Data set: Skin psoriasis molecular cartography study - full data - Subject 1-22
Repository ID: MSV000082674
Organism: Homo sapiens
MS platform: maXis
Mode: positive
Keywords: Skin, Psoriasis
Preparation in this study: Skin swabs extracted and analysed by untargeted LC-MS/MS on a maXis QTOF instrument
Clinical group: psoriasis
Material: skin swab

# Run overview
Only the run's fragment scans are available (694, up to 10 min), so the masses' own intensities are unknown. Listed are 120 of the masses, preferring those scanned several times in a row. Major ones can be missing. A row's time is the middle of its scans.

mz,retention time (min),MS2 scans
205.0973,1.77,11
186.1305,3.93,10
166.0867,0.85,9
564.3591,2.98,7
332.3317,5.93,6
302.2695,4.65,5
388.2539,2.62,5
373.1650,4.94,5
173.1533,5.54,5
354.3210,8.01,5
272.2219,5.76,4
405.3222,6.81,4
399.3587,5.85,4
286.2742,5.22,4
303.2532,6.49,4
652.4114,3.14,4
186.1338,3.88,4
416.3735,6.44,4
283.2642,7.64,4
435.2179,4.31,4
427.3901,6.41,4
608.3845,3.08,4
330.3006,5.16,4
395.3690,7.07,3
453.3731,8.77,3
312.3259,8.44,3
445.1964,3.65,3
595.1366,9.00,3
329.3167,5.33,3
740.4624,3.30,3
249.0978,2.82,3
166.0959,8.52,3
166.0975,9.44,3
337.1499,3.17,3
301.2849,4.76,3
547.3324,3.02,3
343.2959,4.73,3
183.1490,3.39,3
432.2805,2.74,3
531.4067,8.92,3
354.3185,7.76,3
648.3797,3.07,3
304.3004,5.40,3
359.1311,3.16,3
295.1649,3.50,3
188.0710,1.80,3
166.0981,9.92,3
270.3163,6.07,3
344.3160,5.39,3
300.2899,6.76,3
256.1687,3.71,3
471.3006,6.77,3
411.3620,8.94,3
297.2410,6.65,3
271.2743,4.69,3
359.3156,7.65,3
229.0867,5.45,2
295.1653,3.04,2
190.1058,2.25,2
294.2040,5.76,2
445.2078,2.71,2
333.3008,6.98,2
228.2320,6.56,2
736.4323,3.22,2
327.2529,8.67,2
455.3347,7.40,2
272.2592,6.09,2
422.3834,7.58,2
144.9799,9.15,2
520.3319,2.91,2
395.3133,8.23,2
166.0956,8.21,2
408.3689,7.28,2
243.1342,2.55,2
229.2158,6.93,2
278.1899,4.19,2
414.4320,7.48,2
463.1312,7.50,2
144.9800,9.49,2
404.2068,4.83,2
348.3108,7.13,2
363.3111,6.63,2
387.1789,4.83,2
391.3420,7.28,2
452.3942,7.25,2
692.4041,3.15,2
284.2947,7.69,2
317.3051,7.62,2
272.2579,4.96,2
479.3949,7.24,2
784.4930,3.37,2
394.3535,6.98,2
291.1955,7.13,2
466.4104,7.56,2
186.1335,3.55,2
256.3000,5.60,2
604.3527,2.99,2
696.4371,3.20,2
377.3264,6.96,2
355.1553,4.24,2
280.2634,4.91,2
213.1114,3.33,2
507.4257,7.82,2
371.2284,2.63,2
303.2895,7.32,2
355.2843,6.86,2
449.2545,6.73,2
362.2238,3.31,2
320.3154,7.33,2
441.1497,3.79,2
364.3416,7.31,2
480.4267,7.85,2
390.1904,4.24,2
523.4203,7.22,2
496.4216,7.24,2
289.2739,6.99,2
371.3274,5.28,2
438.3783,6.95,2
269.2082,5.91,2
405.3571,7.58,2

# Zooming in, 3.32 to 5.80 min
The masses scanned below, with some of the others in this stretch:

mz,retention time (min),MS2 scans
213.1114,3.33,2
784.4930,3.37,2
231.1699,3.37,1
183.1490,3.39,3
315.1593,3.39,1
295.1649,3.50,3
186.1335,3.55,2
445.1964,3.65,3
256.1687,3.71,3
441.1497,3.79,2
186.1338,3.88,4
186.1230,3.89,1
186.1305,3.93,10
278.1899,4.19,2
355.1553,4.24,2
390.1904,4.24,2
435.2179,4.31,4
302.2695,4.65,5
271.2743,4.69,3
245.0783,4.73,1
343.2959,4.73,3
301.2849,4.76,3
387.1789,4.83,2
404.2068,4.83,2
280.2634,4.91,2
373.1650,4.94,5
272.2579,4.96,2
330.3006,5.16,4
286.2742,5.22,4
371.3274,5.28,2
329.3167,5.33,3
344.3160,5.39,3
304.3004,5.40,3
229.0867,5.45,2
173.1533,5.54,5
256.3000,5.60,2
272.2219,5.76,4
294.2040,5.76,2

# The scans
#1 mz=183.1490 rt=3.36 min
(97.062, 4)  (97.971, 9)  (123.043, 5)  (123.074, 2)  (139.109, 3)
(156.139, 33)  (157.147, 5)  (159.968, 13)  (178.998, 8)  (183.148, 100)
Best ion formula, uncertain: C10H19N2O+.

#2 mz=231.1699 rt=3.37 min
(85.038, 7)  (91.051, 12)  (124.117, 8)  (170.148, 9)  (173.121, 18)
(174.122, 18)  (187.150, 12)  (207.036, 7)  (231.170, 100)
Best ion formula, uncertain: C11H23N2O3+. This scan alone may not settle the call.

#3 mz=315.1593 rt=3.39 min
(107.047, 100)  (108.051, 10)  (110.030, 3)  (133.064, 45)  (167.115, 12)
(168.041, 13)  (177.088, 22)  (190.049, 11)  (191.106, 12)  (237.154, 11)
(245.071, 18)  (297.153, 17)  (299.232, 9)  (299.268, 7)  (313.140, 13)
The ion is C19H23O4+. This scan alone may not settle the call. Much of the strong signal is not assigned to this ion.

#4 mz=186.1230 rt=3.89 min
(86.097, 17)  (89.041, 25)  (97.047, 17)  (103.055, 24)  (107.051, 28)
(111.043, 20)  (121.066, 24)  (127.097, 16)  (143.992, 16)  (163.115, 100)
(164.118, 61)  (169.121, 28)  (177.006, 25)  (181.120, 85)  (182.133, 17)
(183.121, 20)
Small ions: 86.097 C5H12N+. Formula: undetermined. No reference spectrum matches.

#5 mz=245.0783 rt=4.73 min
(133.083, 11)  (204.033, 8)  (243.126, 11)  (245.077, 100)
The ion is C12H14NaO4+. This ion alone may not settle the call.

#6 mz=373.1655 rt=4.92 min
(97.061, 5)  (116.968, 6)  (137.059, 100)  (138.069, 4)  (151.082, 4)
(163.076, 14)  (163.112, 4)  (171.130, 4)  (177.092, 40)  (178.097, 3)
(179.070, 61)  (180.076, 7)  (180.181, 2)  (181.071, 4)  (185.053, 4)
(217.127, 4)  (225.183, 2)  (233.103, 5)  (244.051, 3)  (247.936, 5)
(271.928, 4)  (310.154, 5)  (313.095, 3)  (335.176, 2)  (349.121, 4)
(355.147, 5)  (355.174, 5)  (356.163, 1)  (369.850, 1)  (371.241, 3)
Best ion formula, uncertain: C21H25O6+. This ion alone may not settle the call. (p = 0.78).
Peak formulas, by exact mass: 233.103: C10H17O6+; 179.070: C10H11O3+; 163.112: C11H15O+; 163.076: C10H11O2+; 137.059: C8H9O2+

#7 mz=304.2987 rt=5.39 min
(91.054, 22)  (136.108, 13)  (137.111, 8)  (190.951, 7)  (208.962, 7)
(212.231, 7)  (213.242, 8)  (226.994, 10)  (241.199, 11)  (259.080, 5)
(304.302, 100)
Best ion formula, uncertain: C21H38N+.

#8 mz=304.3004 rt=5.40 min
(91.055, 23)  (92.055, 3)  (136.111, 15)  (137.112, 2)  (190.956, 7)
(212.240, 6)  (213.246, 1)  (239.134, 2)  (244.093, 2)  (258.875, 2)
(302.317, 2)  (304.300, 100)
C21H38N+; most likely C21H38N as [M]+. No structure assigned. (p = 0.84). Likely class: Benzene and substituted derivatives. This scan alone may not settle the call.
Peak formulas, by exact mass: 304.300: C21H38N+ precursor; 136.111: C9H14N+; 91.055: C7H7+

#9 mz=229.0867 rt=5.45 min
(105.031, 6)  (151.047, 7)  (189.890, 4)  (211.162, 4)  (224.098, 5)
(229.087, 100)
The ion is C14H13O3+. This scan alone may not settle the call.

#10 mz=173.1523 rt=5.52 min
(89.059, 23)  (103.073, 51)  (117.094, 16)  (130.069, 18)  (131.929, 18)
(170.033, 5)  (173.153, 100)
Best ion formula, uncertain: C10H21O2+. This scan alone may not settle the call.

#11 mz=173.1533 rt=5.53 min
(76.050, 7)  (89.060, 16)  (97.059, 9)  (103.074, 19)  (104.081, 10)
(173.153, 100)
The ion is C10H21O2+. This scan alone may not settle the call.

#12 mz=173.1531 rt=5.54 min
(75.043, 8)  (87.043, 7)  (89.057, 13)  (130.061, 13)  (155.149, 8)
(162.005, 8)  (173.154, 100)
C10H21O2+; most likely C10H20O2 as [M+H]+. No structure assigned.

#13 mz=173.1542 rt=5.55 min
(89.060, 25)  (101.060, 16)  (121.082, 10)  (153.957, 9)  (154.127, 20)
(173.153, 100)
C10H21O2+; most likely C10H20O2 as [M+H]+. No structure assigned. (p = 0.80).
Structure candidates for C10H20O2 [M+H]+, most likely first: Hexyl butyrate, CCCCCCOC(=O)CCC: 0.33; Hexyl isobutyrate, CCCCCCOC(=O)C(C)C: 0.05; Capric acid, CCCCCCCCCC(=O)O: 0.04; something else: 0.58
Peak formulas, by exact mass: 173.153: C10H21O2+ precursor; 101.060: C5H9O2+ (C5H12 lost)

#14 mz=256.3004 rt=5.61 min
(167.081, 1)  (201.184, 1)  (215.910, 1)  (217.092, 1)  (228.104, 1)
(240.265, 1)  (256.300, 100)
Best ion formula, uncertain: C17H38N+. This scan alone may not settle the call.

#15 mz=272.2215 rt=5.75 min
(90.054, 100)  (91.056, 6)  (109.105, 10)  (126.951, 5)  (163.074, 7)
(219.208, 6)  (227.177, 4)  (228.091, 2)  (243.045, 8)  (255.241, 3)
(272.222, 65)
C15H30NO3+; most likely C15H29NO3 as [M+H]+. No structure assigned. (p = 0.80). Likely class: Carboxylic acids and derivatives. This scan alone may not settle the call.
Structure candidates for C15H29NO3 [M+H]+, most likely first: N-Dodecanoyl-N-methylglycine, CCCCCCCCCCCC(=O)N(C)CC(=O)O: 0.26; 2-(dodecanoylamino)propanoic acid, CCCCCCCCCCCC(=O)NC(C)C(=O)O: 0.04; 3-(dodecanoylamino)propanoic acid, CCCCCCCCCCCC(=O)NCCC(=O)O: 0.03; something else: 0.67
Peak formulas, by exact mass: 272.222: C15H30NO3+ precursor; 90.054: C3H8NO2+

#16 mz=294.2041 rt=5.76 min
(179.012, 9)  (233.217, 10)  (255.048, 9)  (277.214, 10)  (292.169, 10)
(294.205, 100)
Appears at about the same time as scan 15, and the two masses fit one molecule, C15H29NO3, as [M+H]+ there and [M+Na]+ here. Going by this scan only: Best ion formula, uncertain: C17H28NO3+. This scan alone may not settle the call.

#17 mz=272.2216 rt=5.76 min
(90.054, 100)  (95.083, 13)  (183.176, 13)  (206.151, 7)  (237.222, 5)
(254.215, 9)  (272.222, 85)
C15H30NO3+; most likely C15H29NO3 as [M+H]+. No structure assigned. (p = 0.82). Likely class: Carboxylic acids and derivatives. This scan alone may not settle the call.
Structure candidates for C15H29NO3 [M+H]+, most likely first: 2-(dodecanoylamino)propanoic acid, CCCCCCCCCCCC(=O)NC(C)C(=O)O: 0.11; N-Dodecanoyl-N-methylglycine, CCCCCCCCCCCC(=O)N(C)CC(=O)O: 0.04; something else: 0.85
Peak formulas, by exact mass: 272.222: C15H30NO3+ precursor; 90.054: C3H8NO2+

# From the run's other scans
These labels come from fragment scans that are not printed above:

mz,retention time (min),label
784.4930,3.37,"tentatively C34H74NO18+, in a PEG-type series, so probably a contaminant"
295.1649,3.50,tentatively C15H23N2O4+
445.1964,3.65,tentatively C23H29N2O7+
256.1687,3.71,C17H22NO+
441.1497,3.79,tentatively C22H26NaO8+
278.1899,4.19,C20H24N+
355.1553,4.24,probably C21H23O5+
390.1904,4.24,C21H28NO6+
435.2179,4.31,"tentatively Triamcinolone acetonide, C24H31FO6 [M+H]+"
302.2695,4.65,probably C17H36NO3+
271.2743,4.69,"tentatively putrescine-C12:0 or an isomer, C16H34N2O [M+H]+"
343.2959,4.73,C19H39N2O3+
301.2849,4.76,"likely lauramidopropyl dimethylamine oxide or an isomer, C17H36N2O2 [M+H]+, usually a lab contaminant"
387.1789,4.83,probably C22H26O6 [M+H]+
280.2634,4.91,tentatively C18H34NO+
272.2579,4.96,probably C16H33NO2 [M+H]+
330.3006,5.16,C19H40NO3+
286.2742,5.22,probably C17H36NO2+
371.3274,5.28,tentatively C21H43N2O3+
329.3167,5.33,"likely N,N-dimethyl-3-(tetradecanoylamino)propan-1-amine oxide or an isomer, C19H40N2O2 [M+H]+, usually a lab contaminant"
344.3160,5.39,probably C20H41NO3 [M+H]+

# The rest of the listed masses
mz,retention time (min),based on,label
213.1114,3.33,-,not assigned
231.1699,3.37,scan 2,tentatively C11H23N2O3+
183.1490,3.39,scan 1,tentatively C10H19N2O+
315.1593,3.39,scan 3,probably C19H23O4+ (the spectrum may be mixed)
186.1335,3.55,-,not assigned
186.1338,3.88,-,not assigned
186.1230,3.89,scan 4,not assigned
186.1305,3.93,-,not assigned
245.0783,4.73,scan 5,probably C12H14NaO4+
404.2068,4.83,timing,probably [M+NH4]+ of the molecule that gives 387.1789 (C22H26O6)
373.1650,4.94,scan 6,tentatively C21H25O6+
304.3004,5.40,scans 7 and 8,probably C21H38N [M]+
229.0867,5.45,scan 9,probably C14H13O3+
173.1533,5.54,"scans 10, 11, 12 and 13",probably C10H20O2 [M+H]+
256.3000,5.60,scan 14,tentatively C17H38N+
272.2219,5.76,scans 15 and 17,probably C15H29NO3 [M+H]+
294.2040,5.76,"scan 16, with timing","tentatively C17H28NO3+, though it may just be [M+Na]+ of the molecule that gives 272.2219 (C15H29NO3)"

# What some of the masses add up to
- At 4.83 min, 2 masses probably come from one molecule, C22H26O6: 387.1789 [M+H]+ and 404.2068 [M+NH4]+.